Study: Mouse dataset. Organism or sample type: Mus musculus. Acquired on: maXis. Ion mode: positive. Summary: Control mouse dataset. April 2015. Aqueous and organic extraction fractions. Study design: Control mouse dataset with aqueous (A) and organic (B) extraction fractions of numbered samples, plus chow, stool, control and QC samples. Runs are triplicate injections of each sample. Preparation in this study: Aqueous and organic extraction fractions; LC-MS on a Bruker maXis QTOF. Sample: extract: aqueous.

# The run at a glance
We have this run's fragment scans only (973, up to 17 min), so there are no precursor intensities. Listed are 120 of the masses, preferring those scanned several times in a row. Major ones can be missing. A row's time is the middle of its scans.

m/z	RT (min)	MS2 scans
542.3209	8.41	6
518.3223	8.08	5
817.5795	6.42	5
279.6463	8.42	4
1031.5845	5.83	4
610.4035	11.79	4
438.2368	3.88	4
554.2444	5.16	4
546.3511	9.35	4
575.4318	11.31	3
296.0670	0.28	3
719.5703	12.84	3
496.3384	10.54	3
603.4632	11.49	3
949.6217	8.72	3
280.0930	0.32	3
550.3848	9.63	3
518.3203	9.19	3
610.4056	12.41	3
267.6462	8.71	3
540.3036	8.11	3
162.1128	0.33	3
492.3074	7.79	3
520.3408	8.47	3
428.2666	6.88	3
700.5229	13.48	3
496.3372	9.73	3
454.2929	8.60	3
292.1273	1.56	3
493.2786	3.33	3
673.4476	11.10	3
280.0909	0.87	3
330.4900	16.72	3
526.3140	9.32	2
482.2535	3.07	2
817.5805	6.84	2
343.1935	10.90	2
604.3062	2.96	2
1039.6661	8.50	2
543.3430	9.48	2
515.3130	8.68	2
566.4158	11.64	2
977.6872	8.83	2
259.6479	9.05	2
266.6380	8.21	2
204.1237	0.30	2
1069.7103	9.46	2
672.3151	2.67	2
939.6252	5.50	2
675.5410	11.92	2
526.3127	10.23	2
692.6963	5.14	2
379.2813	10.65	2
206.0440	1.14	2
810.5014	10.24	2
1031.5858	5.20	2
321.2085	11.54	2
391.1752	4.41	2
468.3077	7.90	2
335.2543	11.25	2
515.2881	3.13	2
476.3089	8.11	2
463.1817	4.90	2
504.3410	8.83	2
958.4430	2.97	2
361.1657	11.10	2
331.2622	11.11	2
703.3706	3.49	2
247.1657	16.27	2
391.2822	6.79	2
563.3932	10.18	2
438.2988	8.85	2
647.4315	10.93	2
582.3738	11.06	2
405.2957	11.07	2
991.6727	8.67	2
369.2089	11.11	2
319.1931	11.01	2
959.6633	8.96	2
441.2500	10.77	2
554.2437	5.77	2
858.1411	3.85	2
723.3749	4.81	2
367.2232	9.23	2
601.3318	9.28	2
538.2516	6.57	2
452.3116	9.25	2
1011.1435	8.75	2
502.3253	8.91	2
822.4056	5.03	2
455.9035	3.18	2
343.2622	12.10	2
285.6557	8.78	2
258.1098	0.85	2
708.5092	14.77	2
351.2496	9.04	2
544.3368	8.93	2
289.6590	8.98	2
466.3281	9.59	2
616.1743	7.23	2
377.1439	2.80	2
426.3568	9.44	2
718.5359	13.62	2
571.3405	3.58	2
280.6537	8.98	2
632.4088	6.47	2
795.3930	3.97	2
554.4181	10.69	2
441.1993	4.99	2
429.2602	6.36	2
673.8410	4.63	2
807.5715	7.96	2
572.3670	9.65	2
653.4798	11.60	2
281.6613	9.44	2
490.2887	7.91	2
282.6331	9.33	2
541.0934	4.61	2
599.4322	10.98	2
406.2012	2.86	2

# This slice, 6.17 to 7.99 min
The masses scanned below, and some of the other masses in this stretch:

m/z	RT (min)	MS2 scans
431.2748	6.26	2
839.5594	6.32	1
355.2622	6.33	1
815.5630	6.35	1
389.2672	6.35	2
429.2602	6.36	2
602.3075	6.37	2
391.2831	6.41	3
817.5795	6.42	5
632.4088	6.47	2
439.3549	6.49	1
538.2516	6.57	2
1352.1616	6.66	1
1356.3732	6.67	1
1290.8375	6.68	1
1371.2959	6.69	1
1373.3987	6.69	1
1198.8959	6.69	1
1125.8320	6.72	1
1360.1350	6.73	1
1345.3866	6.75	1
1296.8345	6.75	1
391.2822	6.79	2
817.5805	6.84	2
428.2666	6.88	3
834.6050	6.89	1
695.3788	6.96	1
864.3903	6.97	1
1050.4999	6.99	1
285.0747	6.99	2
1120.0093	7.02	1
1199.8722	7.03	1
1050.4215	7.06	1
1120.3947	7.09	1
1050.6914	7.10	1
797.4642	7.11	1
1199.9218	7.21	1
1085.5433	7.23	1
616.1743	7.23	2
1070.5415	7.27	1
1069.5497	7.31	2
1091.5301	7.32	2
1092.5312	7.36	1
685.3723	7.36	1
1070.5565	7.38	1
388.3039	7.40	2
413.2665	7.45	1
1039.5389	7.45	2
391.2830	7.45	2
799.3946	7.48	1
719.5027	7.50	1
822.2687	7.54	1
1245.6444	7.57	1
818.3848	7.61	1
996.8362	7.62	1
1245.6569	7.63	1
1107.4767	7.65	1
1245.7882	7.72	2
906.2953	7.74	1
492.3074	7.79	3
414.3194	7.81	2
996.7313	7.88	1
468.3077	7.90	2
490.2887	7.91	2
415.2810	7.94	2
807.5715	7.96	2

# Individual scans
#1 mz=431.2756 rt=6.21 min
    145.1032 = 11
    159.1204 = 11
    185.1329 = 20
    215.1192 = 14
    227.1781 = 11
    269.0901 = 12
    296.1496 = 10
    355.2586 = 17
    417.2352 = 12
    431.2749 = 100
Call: Ion formula C24H40NaO5+; adduct and structure open. This scan alone may not settle the call.

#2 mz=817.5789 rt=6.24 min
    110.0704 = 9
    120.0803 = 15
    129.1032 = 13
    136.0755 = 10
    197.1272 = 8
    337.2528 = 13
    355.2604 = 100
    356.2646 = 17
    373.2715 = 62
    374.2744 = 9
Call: Fragments with one fitting formula: 120.0803 C8H10N+, 110.0704 C5H8N3+. Formula: undetermined. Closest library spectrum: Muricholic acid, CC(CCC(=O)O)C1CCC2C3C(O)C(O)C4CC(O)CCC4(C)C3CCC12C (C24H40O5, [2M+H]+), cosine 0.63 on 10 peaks; too weak to name it.

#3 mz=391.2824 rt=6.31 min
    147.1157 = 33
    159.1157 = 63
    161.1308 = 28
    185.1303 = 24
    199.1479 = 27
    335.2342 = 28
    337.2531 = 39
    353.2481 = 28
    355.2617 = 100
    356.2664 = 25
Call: Ion formula C24H39O4+; adduct and structure open. (p = 1.00). Likely class: Steroids and steroid derivatives.
Peak assignments: 355.2617 = C24H35O2+ loss of 2 H2O; 337.2531 = C24H33O+ loss of 3 H2O; 199.1479 = C15H19+; 159.1157 = C12H15+; 147.1157 = C11H15+

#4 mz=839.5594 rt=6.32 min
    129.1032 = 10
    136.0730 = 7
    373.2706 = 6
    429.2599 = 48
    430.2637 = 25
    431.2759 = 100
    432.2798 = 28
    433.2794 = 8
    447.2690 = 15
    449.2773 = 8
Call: Formula only (level 4): ion C48H80NaO10+; adduct uncertain.
Peak assignments: 433.2794 = C22H41O8+

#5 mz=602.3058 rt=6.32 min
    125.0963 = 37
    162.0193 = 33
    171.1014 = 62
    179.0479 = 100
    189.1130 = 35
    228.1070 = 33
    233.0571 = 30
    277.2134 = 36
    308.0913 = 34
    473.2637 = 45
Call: Precursor loses C5H7NO3 to 473.2637. Fragments with one fitting formula: 125.0963 C8H13O+. Formula: undetermined. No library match.

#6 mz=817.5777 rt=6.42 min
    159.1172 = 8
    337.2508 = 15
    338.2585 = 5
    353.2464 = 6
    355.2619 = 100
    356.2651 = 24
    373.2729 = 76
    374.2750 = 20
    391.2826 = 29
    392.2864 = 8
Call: Ion formula C48H81O10+; adduct and structure open. (p = 1.00).
Peak assignments: 391.2826 = C24H39O4+; 373.2729 = C24H37O3+; 355.2619 = C24H35O2+; 353.2464 = C24H33O2+; 337.2508 = C24H33O+; 159.1172 = C12H15+

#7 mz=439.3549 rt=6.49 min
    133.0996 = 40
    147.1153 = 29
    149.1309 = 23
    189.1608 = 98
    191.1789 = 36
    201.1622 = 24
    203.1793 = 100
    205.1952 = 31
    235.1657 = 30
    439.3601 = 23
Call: Ion formula C30H47O2+; adduct and structure open. Much of the strong signal is not assigned to this ion.

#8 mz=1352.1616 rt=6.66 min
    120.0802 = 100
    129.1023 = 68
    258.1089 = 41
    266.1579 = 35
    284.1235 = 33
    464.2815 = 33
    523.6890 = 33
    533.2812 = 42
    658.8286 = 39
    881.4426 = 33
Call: Fragments with one fitting formula: 129.1023 C6H13N2O+, 120.0802 C8H10N+. Possible markers: 120.0802 (phenylalanine immonium). Formula: undetermined. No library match.

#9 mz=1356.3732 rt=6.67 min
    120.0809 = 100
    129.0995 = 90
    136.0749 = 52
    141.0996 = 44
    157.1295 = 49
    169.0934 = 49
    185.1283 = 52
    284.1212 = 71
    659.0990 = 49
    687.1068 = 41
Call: Fragments with one fitting formula: 120.0809 C8H10N+. Possible markers: 120.0809 (phenylalanine immonium). Formula: undetermined. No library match.

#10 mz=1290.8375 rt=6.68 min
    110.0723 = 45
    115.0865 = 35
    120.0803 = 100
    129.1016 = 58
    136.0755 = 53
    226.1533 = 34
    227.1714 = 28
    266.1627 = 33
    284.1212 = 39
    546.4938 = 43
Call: Fragments with one fitting formula: 120.0803 C8H10N+, 115.0865 C5H11N2O+. Possible markers: 120.0803 (phenylalanine immonium). Formula: undetermined. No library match.

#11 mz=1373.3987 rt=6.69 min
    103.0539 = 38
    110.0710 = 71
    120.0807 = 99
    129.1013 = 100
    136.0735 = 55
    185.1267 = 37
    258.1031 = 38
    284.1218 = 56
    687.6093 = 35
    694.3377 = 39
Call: Fragments with one fitting formula: 120.0807 C8H10N+, 103.0539 C8H7+. Possible markers: 120.0807 (phenylalanine immonium). Formula: undetermined. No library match.

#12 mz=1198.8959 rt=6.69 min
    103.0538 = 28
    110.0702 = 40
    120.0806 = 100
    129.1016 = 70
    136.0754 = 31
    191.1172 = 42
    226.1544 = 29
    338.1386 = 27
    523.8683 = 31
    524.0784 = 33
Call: Fragments with one fitting formula: 120.0806 C8H10N+, 103.0538 C8H7+. Possible markers: 120.0806 (phenylalanine immonium). Formula: undetermined. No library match.

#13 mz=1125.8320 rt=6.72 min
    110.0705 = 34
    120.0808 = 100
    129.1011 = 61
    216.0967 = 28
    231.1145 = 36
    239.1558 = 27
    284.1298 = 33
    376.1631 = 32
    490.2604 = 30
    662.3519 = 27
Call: Fragments with one fitting formula: 120.0808 C8H10N+, 110.0705 C5H8N3+. Possible markers: 120.0808 (phenylalanine immonium), 110.0705 (histidine immonium). Formula: undetermined. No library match.

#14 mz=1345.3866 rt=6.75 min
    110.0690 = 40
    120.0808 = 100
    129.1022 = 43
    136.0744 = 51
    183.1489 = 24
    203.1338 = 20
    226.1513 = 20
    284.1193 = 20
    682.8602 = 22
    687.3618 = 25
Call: Fragments with one fitting formula: 129.1022 C6H13N2O+, 120.0808 C8H10N+. Possible markers: 120.0808 (phenylalanine immonium). Formula: undetermined. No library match.

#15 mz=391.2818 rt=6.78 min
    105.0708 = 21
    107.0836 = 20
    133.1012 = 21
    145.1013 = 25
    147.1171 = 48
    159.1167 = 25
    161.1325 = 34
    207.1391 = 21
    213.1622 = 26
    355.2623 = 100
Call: Ion formula C24H39O4+; adduct and structure open. (p = 0.98). Likely class: Steroids and steroid derivatives.
Peak assignments: 355.2623 = C24H35O2+ loss of 2 H2O; 213.1622 = C16H21+; 161.1325 = C12H17+; 159.1167 = C12H15+; 147.1171 = C11H15+; 145.1013 = C11H13+; 133.1012 = C10H13+

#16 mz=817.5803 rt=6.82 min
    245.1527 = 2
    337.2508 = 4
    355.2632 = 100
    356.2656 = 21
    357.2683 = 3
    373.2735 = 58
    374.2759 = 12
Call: Ion formula C48H81O10+; adduct and structure open. (p = 1.00). Likely class: Steroids and steroid derivatives.
Peak assignments: 373.2735 = C24H37O3+; 355.2632 = C24H35O2+

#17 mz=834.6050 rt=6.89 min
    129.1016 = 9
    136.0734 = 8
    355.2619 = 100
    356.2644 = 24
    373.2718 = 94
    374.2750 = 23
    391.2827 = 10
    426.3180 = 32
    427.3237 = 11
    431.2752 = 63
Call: Ion formula C48H84NO10+; adduct and structure open. (p = 0.97). Likely class: Steroids and steroid derivatives.
Peak assignments: 431.2752 = C26H39O5+; 426.3180 = C24H44NO5+; 391.2827 = C24H39O4+; 373.2718 = C24H37O3+; 355.2619 = C24H35O2+

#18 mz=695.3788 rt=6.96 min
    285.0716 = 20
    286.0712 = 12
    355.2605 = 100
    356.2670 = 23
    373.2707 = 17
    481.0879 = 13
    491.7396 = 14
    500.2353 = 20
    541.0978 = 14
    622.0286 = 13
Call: Formula: undetermined. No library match.

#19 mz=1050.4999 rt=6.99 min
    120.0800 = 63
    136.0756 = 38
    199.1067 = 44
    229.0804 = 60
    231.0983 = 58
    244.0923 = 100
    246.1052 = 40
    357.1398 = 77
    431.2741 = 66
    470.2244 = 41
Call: Fragments with one fitting formula: 120.0800 C8H10N+. Possible markers: 120.0800 (phenylalanine immonium). Formula: undetermined. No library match.

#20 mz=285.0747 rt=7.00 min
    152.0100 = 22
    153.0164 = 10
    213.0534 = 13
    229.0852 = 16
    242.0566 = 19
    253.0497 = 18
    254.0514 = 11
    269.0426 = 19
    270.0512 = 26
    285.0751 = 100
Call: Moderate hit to biochanin A, COc1ccc(-c2coc3cc(O)cc(O)c3c2=O)cc1; C16H12O5 as [M+H]+. The formula is firmer than the structure. Compound class: Isoflavonoids.
Peak assignments: 285.0751 = C16H13O5+ (precursor); 270.0512 = C15H10O5+•; 269.0426 = C15H9O5+ loss of CH4; 253.0497 = C15H9O4+ loss of CH4O; 242.0566 = C14H10O4+•; 229.0852 = C14H13O3+ loss of C2O2; 213.0534 = C13H9O3+ loss of C3H4O2; 152.0100 = C7H4O4+•

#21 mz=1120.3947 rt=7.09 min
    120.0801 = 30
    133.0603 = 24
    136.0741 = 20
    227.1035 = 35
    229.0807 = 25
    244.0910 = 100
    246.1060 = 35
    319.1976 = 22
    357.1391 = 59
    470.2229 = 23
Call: Fragments with one fitting formula: 120.0801 C8H10N+. Possible markers: 120.0801 (phenylalanine immonium). Formula: undetermined. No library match.

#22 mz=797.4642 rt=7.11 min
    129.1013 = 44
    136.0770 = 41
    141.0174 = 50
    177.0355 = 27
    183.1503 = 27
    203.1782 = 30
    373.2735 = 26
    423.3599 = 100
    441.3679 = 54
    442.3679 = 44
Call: Formula: undetermined. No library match.

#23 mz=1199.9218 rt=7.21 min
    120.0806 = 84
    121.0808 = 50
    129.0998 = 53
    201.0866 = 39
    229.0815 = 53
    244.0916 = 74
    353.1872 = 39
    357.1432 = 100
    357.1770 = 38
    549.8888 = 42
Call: Fragments with one fitting formula: 120.0806 C8H10N+. Possible markers: 120.0806 (phenylalanine immonium). Formula: undetermined. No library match.

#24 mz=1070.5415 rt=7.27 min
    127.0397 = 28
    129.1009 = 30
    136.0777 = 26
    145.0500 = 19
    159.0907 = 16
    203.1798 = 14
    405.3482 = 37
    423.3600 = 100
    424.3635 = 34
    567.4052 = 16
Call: Tentative composition C53H84NO21+. This scan alone may not settle the call. (p = 0.76).
Peak assignments: 423.3600 = C30H47O+; 405.3482 = C30H45+; 203.1798 = C15H23+; 145.0500 = C6H9O4+; 127.0397 = C6H7O3+

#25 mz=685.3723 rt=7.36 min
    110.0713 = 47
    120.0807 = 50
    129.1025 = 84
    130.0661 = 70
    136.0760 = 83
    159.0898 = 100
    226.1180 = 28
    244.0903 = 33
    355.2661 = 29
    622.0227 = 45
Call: Fragments with one fitting formula: 136.0760 C8H10NO+, 129.1025 C6H13N2O+, 120.0807 C8H10N+. Possible markers: 136.0760 (tyrosine immonium), 120.0807 (phenylalanine immonium). Formula: undetermined. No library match.

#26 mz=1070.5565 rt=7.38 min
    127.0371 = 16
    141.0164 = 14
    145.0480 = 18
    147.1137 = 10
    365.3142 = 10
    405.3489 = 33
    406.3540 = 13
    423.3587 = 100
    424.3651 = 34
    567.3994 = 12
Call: Tentative composition C53H84NO21+. This scan alone may not settle the call. (p = 0.77).
Peak assignments: 423.3587 = C30H47O+; 405.3489 = C30H45+; 145.0480 = C6H9O4+

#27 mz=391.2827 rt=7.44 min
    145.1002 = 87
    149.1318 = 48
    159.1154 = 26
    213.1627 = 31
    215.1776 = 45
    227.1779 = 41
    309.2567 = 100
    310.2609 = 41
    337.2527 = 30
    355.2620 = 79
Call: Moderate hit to 12-Ketolithocholic acid, C1CC(O)CC2CCC3C(CC(=O)C4(C)C(C(C)CCC(=O)O)CCC34)C12C; C24H38O4 as [M+H]+. The formula is firmer than the structure. Compound class: Steroids and steroid derivatives.
Peak assignments: 355.2620 = C24H35O2+ loss of 2 H2O; 337.2527 = C24H33O+ loss of 3 H2O; 309.2567 = C23H33+; 227.1779 = C17H23+; 215.1776 = C16H23+; 213.1627 = C16H21+; 159.1154 = C12H15+; 149.1318 = C11H17+; 145.1002 = C11H13+

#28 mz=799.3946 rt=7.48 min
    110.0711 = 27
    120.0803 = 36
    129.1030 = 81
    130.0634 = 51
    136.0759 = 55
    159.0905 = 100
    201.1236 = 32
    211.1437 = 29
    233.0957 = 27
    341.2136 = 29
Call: Fragments with one fitting formula: 159.0905 C10H11N2+, 136.0759 C8H10NO+, 120.0803 C8H10N+. Possible markers: 159.0905 (tryptophan immonium), 136.0759 (tyrosine immonium), 120.0803 (phenylalanine immonium). Formula: undetermined. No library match.

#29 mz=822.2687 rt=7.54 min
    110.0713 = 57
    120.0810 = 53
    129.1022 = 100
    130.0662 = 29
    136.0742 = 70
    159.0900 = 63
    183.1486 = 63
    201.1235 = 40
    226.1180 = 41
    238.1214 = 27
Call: Fragments with one fitting formula: 129.1022 C6H13N2O+, 120.0810 C8H10N+. Possible markers: 120.0810 (phenylalanine immonium). Formula: undetermined. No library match.

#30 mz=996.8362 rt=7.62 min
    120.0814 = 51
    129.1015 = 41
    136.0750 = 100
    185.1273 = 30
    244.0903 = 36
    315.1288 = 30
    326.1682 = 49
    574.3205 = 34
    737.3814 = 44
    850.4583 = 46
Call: Fragments with one fitting formula: 120.0814 C8H10N+. Possible markers: 120.0814 (phenylalanine immonium). Formula: undetermined. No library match.

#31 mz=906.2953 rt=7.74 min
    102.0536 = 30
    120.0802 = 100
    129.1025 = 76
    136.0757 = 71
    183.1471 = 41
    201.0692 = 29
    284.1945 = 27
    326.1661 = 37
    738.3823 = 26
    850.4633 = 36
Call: Fragments with one fitting formula: 136.0757 C8H10NO+, 129.1025 C6H13N2O+, 120.0802 C8H10N+, 102.0536 C4H8NO2+. Possible markers: 136.0757 (tyrosine immonium), 120.0802 (phenylalanine immonium). Formula: undetermined. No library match.

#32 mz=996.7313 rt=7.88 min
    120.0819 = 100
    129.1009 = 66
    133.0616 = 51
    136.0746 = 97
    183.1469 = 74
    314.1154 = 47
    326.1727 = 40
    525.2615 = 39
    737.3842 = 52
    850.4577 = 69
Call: Formula: undetermined. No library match.

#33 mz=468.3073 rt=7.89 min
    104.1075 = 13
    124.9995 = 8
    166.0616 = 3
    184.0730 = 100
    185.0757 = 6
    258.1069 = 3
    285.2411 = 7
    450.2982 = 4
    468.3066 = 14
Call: LPC 14:0, C22H46NO7P, [M+H]+; lysophosphatidylcholine by its class-specific fragments.
Peak assignments: 468.3066 = C22H47NO7P+ (precursor); 450.2982 = C22H45NO6P+ loss of H2O; 285.2411 = C17H33O3+; 184.0730 = C5H15NO4P+; 124.9995 = C2H6O4P+; 104.1075 = C5H14NO+

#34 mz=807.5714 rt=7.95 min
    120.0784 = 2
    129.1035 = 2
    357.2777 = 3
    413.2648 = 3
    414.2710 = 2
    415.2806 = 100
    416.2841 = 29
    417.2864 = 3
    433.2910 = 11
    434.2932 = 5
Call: Ion formula C48H80NaO8+; adduct and structure open. (p = 0.97) Likely class: Steroids and steroid derivatives.

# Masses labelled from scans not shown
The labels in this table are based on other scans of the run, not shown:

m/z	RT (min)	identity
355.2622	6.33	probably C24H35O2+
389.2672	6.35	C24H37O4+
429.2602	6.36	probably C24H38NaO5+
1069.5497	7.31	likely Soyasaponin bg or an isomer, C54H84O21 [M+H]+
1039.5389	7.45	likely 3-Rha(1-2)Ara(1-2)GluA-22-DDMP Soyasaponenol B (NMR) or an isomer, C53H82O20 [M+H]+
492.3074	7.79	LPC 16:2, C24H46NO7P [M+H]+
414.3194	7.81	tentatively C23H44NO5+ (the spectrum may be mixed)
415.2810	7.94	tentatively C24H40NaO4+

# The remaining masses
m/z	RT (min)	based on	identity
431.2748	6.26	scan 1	probably C24H40NaO5+
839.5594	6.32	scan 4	C48H80NaO10+
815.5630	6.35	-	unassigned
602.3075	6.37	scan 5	unassigned
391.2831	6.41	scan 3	C24H39O4+
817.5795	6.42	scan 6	C48H81O10+
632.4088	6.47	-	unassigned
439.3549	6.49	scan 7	probably C30H47O2+ (the spectrum may be mixed)
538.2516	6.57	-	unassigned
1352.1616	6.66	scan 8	unassigned
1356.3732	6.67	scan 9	unassigned
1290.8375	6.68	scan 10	unassigned
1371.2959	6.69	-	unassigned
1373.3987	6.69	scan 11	unassigned
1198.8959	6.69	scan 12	unassigned
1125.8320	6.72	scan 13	unassigned
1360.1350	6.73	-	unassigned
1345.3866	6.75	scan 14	unassigned
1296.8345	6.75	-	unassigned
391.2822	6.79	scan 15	C24H39O4+
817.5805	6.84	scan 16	C48H81O10+
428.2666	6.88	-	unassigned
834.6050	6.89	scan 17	C48H84NO10+
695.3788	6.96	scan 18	unassigned
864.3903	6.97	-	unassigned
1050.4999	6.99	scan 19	unassigned
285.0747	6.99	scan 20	tentatively biochanin A or an isomer, C16H12O5 [M+H]+
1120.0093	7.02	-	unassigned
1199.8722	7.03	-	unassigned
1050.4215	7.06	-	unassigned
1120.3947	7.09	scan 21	unassigned
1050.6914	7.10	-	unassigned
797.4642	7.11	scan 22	unassigned
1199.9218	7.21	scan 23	unassigned
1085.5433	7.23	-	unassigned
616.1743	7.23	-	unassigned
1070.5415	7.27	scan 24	tentatively C53H84NO21+
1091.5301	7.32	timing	probably [M+Na]+ of the molecule that gives 1069.5497 (likely Soyasaponin bg or an isomer)
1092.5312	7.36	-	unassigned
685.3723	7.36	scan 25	unassigned
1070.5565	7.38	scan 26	tentatively C53H84NO21+
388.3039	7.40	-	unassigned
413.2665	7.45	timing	probably [M+Na]+ of the molecule that gives 391.2830 (tentatively 12-Ketolithocholic acid or an isomer)
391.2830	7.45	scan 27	tentatively 12-Ketolithocholic acid or an isomer, C24H38O4 [M+H]+
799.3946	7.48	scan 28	unassigned
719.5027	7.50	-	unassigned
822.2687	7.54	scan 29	unassigned
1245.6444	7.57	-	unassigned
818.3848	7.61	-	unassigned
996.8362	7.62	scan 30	unassigned
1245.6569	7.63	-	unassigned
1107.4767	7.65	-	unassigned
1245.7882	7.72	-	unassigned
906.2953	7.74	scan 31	unassigned
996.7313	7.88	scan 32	unassigned
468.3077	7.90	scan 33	LPC 14:0, C22H46NO7P [M+H]+
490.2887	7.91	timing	probably [M+Na]+ of the molecule that gives 468.3077 (LPC 14:0)
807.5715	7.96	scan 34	C48H80NaO8+

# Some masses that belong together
- At 7.31 min, 2 masses probably come from one molecule, likely Soyasaponin bg or an isomer (C54H84O21): 1069.5497 [M+H]+ and 1091.5301 [M+Na]+.
- At 7.45 min, 2 masses probably come from one molecule, tentatively 12-Ketolithocholic acid or an isomer (C24H38O4): 391.2830 [M+H]+ and 413.2665 [M+Na]+.
- At 7.90 min, 2 masses probably come from one molecule, LPC 14:0 (C22H46NO7P): 468.3077 [M+H]+ and 490.2887 [M+Na]+.